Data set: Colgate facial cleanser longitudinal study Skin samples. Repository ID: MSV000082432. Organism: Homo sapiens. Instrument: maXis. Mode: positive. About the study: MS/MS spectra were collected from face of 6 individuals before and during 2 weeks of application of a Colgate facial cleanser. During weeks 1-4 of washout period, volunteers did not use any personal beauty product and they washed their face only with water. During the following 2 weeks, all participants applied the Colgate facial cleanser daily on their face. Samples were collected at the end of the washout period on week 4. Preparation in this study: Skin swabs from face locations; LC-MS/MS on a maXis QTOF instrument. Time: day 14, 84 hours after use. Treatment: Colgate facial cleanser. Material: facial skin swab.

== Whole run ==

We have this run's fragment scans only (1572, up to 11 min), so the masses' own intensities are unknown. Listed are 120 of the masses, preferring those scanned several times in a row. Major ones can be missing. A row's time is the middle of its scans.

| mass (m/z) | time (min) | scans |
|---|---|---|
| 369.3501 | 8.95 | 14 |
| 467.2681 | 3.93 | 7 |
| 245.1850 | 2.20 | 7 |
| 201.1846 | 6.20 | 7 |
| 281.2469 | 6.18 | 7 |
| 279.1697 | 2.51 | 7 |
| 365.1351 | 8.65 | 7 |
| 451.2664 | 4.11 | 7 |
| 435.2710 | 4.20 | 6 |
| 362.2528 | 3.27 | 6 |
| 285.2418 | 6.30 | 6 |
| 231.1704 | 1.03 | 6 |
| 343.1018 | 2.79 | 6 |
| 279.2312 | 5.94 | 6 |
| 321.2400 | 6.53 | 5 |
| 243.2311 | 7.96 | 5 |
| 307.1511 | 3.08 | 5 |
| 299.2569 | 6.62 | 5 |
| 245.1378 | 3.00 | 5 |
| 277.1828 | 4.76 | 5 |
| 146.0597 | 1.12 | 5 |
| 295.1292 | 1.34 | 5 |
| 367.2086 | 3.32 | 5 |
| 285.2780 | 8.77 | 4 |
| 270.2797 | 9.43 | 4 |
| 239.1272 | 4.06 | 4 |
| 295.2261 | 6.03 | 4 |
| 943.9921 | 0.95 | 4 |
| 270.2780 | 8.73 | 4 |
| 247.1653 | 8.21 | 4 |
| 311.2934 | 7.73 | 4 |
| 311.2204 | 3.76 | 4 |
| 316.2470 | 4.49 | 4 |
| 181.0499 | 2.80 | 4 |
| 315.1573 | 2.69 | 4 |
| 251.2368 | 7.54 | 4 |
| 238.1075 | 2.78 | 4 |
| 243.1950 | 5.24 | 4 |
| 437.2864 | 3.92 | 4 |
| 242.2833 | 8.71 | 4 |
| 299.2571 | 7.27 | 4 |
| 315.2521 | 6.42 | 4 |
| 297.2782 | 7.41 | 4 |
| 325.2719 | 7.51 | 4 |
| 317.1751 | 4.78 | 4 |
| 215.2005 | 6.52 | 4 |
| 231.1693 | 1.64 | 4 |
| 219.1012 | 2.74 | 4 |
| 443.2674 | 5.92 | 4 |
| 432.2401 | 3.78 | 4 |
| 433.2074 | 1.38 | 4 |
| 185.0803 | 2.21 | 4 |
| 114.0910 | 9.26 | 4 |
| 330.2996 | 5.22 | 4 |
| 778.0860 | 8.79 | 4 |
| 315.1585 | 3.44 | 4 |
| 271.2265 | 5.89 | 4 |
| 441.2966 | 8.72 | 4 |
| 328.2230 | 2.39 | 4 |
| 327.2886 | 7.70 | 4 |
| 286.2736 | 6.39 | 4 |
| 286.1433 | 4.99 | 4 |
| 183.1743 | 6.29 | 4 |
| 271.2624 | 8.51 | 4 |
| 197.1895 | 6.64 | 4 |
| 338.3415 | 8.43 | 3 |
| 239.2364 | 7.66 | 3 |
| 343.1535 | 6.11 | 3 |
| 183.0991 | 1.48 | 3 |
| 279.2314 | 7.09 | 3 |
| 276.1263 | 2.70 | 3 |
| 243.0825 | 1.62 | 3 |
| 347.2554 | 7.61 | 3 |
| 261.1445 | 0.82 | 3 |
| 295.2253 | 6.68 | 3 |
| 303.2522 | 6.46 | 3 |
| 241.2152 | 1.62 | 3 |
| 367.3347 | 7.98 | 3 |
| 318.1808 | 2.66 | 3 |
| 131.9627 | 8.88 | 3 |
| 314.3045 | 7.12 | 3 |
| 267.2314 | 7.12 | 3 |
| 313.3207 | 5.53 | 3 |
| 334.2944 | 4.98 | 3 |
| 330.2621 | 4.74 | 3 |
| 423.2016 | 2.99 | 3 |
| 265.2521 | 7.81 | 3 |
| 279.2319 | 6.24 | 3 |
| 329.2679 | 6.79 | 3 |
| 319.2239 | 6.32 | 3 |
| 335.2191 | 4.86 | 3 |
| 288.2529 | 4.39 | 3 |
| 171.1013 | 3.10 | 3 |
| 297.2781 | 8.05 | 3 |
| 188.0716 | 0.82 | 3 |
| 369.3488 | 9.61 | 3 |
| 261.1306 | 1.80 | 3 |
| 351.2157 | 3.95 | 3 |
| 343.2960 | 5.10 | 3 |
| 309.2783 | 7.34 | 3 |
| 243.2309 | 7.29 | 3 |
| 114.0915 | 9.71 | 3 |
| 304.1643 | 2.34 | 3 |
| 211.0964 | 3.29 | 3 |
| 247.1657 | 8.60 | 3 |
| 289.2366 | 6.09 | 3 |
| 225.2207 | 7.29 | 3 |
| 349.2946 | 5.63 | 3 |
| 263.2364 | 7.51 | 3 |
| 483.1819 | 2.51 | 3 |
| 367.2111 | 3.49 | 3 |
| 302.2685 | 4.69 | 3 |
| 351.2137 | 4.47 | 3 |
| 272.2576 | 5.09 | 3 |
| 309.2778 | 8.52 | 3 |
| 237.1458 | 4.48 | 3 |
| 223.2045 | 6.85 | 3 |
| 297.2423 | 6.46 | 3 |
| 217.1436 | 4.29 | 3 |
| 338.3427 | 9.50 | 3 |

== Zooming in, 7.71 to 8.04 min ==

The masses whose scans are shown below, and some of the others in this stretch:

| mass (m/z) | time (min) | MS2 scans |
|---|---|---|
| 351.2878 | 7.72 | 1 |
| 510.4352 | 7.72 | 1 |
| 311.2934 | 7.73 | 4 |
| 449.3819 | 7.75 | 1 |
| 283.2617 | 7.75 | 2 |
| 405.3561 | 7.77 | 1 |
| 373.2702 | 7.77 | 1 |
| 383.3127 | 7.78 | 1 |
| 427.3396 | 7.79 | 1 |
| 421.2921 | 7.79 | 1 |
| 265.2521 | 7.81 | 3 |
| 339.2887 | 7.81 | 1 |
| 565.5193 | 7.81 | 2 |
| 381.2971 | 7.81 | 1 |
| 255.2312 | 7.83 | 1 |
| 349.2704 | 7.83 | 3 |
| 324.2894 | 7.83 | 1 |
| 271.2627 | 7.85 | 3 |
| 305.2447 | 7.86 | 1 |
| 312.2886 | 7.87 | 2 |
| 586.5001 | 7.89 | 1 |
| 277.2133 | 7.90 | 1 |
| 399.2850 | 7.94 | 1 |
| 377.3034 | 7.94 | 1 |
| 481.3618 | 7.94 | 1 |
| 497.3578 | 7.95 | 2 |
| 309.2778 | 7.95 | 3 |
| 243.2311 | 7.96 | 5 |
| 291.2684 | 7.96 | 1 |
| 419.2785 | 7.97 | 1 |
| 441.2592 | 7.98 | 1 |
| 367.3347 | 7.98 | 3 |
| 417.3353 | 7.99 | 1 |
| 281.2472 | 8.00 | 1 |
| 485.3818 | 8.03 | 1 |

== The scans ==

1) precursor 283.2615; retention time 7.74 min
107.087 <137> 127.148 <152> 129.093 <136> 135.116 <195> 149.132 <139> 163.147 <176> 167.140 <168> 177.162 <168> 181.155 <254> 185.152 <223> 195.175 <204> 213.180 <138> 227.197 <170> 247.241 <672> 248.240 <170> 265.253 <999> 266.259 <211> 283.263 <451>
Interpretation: Tentative composition C18H35O2+.
Annotated peaks: 107.087: C8H11+ | 127.148: C9H19+ (loss of C9H16O2) | 135.116: C10H15+ | 149.132: C11H17+ | 195.175: C13H23O+ (loss of C5H12O) | 247.241: C18H31+ (loss of 2 H2O) | 265.253: C18H33O+ (loss of H2O) | 283.263: precursor

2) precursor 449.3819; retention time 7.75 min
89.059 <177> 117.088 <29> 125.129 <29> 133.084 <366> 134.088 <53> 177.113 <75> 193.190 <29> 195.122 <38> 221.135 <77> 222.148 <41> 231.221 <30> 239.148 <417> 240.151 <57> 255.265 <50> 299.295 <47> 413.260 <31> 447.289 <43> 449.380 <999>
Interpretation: C25H53O6+; most likely C25H52O6 as [M+H]+. No structure assigned. A better scan would help confirm this.
Annotated peaks: 195.122: C8H19O5+ | 239.148: C10H23O6+ | 299.295: C19H39O2+ (loss of C6H14O4) | 449.380: precursor
Candidates for C25H52O6 [M+H]+, with the chance of each: CCCCCCCCCCCCCCCOCCOCCOCCOCCOCCO 0.32 | CCCCCCCCOCCOCCOCCOCCOCCOCCCCCCC 0.05 | CCCCCCCCCCOCCOCCOCCOCCOCCOCCCCC 0.05 | other 0.58

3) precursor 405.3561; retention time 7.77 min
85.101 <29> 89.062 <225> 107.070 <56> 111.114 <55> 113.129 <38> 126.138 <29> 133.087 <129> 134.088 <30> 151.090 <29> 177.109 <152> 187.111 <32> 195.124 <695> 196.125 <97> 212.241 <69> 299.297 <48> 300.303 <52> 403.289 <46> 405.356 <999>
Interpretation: C23H49O5+; most likely C23H48O5 as [M+H]+. No structure assigned. A better scan would help confirm this.
Annotated peaks: 85.101: C6H13+ | 107.070: C4H11O3+ | 195.124: C8H19O5+ | 405.356: precursor

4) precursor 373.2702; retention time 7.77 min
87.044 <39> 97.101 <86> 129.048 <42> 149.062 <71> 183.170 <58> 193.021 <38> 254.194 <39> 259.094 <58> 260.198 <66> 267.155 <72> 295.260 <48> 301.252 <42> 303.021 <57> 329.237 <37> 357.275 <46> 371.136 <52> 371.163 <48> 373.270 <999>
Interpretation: Tentative composition C22H38NaO3+. This ion alone may not settle the call.

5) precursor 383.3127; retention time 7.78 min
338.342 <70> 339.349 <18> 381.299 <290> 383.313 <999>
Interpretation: Tentative composition C23H43O4+. A better scan would help confirm this.

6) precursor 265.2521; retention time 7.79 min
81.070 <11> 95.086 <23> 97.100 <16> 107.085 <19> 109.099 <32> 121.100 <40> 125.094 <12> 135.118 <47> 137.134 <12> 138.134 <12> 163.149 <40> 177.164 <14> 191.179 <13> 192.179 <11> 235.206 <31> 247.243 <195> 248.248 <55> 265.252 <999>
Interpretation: Composition C18H33O+; not identified further. Possibly formed in the source.
Annotated peaks: 81.070: C6H9+ (loss of C12H24O) | 95.086: C7H11+ (loss of C11H22O) | 97.100: C7H13+ (loss of C11H20O) | 107.085: C8H11+ (loss of C10H22O) | 121.100: C9H13+ (loss of C9H20O) | 135.118: C10H15+ (loss of C8H18O) | 163.149: C12H19+ (loss of C6H14O) | 177.164: C13H21+ (loss of C5H12O) | 191.179: C14H23+ (loss of C4H10O) | 235.206: C16H27O+ (loss of C2H6) | 247.243: C18H31+ (loss of H2O) | 265.252: precursor

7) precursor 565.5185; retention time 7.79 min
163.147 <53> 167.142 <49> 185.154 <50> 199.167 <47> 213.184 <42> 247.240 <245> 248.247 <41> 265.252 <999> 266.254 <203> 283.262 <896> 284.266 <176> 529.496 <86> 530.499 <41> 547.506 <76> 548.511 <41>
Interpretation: Composition C36H69O4+; not identified further. Likely class: Fatty Acyls.
Annotated peaks: 163.147: C12H19+ | 185.154: C11H21O2+ | 213.184: C13H25O2+ | 247.240: C18H31+ | 265.252: C18H33O+ | 283.262: C18H35O2+ | 529.496: C36H65O2+ (loss of 2 H2O) | 547.506: C36H67O3+ (loss of H2O)

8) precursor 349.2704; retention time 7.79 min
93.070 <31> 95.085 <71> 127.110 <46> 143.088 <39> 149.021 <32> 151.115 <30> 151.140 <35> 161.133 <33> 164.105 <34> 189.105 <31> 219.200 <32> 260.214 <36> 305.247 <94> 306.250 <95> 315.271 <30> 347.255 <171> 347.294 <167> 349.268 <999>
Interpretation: Small ions: 161.133 C12H17+, 95.085 C7H11+, 93.070 C7H9+.

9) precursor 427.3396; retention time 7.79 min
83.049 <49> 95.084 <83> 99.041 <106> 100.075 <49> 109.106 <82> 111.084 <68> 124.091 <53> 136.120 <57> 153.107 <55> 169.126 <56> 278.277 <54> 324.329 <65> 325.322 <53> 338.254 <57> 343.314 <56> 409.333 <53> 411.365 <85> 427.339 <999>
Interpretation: Comes out with scan 3, and the two masses fit one molecule, C23H48O5, as [M+H]+ there and [M+Na]+ here. So this ion is probably C23H48NaO5+.

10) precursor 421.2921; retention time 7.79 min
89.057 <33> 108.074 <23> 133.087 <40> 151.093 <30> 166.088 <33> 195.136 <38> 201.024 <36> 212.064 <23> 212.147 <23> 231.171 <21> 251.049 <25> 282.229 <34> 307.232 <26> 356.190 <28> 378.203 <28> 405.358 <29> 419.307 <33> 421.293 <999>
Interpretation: Composition C23H42NaO5+; not identified further. This ion alone may not settle the call.

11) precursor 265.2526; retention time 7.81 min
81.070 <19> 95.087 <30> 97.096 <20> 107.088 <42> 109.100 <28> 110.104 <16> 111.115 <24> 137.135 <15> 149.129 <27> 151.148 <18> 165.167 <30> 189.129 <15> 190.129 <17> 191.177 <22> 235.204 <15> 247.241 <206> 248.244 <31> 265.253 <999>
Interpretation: Composition C18H33O+; not identified further. Possibly formed in the source.

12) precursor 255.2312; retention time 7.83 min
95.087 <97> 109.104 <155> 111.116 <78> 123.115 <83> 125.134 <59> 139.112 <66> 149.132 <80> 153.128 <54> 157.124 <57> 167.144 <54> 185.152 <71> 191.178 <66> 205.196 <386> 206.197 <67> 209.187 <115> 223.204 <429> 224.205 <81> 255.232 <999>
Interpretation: A weak lead: FA 15:1 methyl ester, C16H30O2, [M+H]+.
Annotated peaks: 111.116: C8H15+ (loss of C8H16O2) | 139.112: C9H15O+ (loss of C7H16O) | 153.128: C10H17O+ (loss of C6H14O) | 167.144: C11H19O+ (loss of C5H12O) | 185.152: C11H21O2+ (loss of C5H10) | 205.196: C15H25+ | 223.204: C15H27O+ (loss of CH4O) | 255.232: precursor

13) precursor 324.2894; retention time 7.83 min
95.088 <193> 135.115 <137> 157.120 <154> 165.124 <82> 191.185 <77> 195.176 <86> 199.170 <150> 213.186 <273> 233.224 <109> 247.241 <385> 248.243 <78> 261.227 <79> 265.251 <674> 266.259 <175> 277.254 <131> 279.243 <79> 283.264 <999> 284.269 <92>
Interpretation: Composition C20H38NO2+; not identified further.
Annotated peaks: 199.170: C12H23O2+ (loss of C8H15N) | 213.186: C13H25O2+ (loss of C7H13N) | 247.241: C18H31+ (loss of C2H7NO2) | 265.251: C18H33O+ (loss of C2H5NO) | 277.254: C19H33O+ (loss of CH5NO) | 283.264: C18H35O2+ (loss of C2H3N)

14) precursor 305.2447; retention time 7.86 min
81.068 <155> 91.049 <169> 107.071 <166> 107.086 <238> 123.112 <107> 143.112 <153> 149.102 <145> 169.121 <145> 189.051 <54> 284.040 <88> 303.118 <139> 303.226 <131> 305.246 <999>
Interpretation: Tentative composition C20H33O2+. A better scan would help confirm this.

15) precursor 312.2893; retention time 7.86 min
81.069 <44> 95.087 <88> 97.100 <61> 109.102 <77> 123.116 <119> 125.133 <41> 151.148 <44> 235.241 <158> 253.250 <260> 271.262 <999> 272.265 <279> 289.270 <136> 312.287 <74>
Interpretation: Composition C19H38NO2+; not identified further.
Annotated peaks: 81.069: C6H9+ | 97.100: C7H13+ | 109.102: C8H13+ | 123.116: C9H15+ (loss of C10H23NO2) | 125.133: C9H17+ (loss of C10H21NO2) | 151.148: C11H19+ (loss of C8H19NO2) | 235.241: C17H31+ (loss of C2H7NO2) | 271.262: C17H35O2+ (loss of C2H3N) | 312.287: precursor

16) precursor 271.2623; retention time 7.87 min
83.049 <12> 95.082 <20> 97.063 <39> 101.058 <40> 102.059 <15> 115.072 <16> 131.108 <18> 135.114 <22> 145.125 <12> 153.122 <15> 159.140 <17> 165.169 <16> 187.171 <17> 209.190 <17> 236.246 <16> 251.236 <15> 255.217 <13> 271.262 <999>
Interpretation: Tentative composition C17H35O2+.

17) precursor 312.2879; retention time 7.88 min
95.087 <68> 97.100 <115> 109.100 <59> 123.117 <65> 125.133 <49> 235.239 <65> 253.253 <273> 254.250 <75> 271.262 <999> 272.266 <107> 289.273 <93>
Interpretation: Composition C19H38NO2+; not identified further.
Annotated peaks: 95.087: C7H11+ | 97.100: C7H13+ | 109.100: C8H13+ | 123.117: C9H15+ (loss of C10H23NO2) | 125.133: C9H17+ (loss of C10H21NO2) | 253.253: C17H33O+ (loss of C2H5NO) | 254.250: C16H32NO+ (loss of C3H6O) | 271.262: C17H35O2+ (loss of C2H3N)

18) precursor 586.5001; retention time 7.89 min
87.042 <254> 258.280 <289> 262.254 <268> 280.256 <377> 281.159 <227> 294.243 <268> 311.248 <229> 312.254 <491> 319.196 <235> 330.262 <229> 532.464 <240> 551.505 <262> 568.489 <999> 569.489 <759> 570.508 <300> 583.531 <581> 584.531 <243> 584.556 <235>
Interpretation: Tentative composition C34H68NO6+. A better scan would help confirm this.

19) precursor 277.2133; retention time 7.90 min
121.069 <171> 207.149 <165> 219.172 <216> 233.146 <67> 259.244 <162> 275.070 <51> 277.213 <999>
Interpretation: A weak lead: FA 16:1, C16H30O2, [M+Na]+.

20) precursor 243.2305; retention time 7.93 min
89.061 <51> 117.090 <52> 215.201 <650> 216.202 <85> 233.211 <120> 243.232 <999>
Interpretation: C15H31O2+; most likely C15H30O2 as [M+H]+. No structure assigned. Likely class: Fatty Acyls.
Annotated peaks: 117.090: C6H13O2+ (loss of C9H18) | 215.201: C13H27O2+ (loss of C2H4) | 243.232: precursor
Candidates for C15H30O2 [M+H]+, with the chance of each: Ethyl tridecanoate, CCCCCCCCCCCCC(=O)OCC 0.29 | other 0.71

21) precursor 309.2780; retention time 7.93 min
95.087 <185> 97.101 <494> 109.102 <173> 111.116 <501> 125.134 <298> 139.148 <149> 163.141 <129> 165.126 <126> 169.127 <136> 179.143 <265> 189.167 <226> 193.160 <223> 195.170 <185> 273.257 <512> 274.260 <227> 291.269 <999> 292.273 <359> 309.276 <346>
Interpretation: Composition C20H37O2+; not identified further. Likely class: Fatty Acyls.
Annotated peaks: 97.101: C7H13+ | 109.102: C8H13+ | 111.116: C8H15+ (loss of C12H22O2) | 139.148: C10H19+ (loss of C10H18O2) | 165.126: C11H17O+ (loss of C9H20O) | 179.143: C12H19O+ (loss of C8H18O) | 193.160: C13H21O+ (loss of C7H16O) | 273.257: C20H33+ (loss of 2 H2O) | 291.269: C20H35O+ (loss of H2O) | 309.276: precursor

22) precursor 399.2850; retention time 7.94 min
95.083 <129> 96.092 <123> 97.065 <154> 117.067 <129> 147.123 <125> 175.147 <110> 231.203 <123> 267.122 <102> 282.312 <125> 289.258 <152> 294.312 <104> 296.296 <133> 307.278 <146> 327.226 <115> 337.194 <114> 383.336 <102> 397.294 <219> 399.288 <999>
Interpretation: Tentative composition C24H40NaO3+. This ion alone may not settle the call.

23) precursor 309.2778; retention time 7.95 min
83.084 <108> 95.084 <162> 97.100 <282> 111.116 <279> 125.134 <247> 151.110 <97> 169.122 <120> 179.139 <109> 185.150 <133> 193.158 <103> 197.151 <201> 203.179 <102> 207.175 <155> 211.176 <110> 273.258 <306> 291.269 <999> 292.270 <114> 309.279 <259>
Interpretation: Composition C20H37O2+; not identified further. Likely class: Fatty Acyls.
Annotated peaks: 83.084: C6H11+ | 95.084: C7H11+ | 97.100: C7H13+ | 111.116: C8H15+ (loss of C12H22O2) | 169.122: C10H17O2+ (loss of C10H20) | 193.158: C13H21O+ (loss of C7H16O) | 207.175: C14H23O+ (loss of C6H14O) | 273.258: C20H33+ (loss of 2 H2O) | 291.269: C20H35O+ (loss of H2O) | 309.279: precursor

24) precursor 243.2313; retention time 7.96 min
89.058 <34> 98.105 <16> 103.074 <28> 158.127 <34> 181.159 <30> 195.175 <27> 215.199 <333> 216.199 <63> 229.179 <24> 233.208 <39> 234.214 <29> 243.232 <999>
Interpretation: C15H31O2+; most likely C15H30O2 as [M+H]+. No structure assigned. Likely class: Fatty Acyls.
Annotated peaks: 103.074: C5H11O2+ (loss of C10H20) | 181.159: C12H21O+ | 195.175: C13H23O+ | 215.199: C13H27O2+ (loss of C2H4) | 243.232: precursor
Candidates for C15H30O2 [M+H]+, with the chance of each: Ethyl tridecanoate, CCCCCCCCCCCCC(=O)OCC 0.36 | other 0.64

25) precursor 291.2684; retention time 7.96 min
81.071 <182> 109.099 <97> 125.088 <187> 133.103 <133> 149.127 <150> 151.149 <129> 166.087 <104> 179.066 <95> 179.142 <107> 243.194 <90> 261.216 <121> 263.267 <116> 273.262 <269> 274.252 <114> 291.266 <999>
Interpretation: C20H35O+; most likely C20H34O as [M+H]+. No structure assigned.

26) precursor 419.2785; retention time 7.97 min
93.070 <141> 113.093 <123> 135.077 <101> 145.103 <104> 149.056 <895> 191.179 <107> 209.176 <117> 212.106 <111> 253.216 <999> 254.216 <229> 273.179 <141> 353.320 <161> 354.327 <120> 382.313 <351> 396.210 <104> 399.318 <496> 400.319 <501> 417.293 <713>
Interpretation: Tentative composition C25H39O5+. Some main peaks are unassigned, so the spectrum may be mixed.

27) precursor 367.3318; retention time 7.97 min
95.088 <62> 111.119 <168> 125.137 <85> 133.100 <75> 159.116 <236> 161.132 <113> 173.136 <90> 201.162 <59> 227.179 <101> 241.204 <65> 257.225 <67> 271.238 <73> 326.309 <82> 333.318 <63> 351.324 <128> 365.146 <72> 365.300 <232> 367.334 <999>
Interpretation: Composition C27H43+; not identified further. A better scan would help confirm this.

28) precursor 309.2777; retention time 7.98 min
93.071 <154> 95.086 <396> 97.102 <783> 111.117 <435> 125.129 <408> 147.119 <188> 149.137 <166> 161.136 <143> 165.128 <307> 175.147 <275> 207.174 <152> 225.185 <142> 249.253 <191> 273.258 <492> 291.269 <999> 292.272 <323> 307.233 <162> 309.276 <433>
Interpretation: Composition C20H37O2+; not identified further.
Annotated peaks: 95.086: C7H11+ | 97.102: C7H13+ | 111.117: C8H15+ (loss of C12H22O2) | 165.128: C11H17O+ (loss of C9H20O) | 207.174: C14H23O+ (loss of C6H14O) | 225.185: C14H25O2+ (loss of C6H12) | 273.258: C20H33+ (loss of 2 H2O) | 291.269: C20H35O+ (loss of H2O) | 309.276: precursor

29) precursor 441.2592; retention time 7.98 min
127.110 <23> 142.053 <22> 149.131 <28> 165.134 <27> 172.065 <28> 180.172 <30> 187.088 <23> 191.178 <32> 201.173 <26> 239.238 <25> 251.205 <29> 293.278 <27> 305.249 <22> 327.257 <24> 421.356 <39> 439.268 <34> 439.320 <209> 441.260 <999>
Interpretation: Tentative composition C27H37O5+. A better scan would help confirm this.

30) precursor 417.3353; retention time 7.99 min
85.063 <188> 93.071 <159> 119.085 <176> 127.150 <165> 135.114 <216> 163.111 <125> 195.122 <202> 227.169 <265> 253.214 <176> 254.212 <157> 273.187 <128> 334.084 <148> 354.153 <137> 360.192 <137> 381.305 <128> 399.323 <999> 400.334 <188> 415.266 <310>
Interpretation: Composition C27H45O3+; not identified further.

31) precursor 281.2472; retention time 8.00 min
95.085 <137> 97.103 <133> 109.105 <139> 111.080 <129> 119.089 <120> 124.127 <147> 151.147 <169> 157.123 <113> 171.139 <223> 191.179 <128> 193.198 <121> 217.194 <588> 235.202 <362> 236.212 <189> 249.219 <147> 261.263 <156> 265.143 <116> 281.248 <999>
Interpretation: Composition C18H33O2+; not identified further.

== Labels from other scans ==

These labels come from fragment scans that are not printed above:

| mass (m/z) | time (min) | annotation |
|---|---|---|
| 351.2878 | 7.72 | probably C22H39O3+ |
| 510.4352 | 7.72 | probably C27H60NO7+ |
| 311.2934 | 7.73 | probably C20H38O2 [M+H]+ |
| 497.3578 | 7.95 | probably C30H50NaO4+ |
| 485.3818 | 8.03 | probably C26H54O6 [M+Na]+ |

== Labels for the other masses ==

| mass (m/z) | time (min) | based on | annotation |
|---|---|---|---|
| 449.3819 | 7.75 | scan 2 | probably C25H52O6 [M+H]+ |
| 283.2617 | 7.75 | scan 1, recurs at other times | tentatively C18H35O2+ (perhaps background, or a peak's tail) |
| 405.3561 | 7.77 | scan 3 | probably C23H48O5 [M+H]+ |
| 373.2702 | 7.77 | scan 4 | tentatively C22H38NaO3+ |
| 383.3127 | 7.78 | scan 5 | tentatively C23H43O4+ |
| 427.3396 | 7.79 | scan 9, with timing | probably [M+Na]+ of the molecule that gives 405.3561 (C23H48O5) |
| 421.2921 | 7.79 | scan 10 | probably C23H42NaO5+ |
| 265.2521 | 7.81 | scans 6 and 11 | C18H33O+ |
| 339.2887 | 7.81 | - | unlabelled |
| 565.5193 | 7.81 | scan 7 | C36H69O4+ |
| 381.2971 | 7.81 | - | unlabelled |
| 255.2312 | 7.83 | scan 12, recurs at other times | tentatively FA 15:1 methyl ester, C16H30O2 [M+H]+ (perhaps background, or a peak's tail) |
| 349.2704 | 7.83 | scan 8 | unlabelled |
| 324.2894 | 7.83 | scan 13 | C20H38NO2+ |
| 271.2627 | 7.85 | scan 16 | tentatively C17H35O2+ |
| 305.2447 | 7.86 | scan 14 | tentatively C20H33O2+ |
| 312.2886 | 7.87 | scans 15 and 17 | C19H38NO2+ |
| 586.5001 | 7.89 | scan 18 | tentatively C34H68NO6+ |
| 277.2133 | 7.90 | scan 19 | tentatively FA 16:1, C16H30O2 [M+Na]+ |
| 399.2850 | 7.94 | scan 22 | tentatively C24H40NaO3+ |
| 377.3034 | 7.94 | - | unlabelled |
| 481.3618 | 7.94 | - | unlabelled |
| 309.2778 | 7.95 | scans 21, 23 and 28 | C20H37O2+ |
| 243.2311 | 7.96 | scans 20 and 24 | probably C15H30O2 [M+H]+ |
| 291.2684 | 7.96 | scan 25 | probably C20H34O [M+H]+ |
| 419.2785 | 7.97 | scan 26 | tentatively C25H39O5+ (the spectrum may be mixed) |
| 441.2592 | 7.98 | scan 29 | tentatively C27H37O5+ |
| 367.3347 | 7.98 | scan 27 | probably C27H43+ |
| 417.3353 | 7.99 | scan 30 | probably C27H45O3+ |
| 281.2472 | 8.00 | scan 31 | probably C18H33O2+ |

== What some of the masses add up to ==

- At 7.77 min, 2 masses probably come from one molecule, C23H48O5: 405.3561 [M+H]+ and 427.3396 [M+Na]+.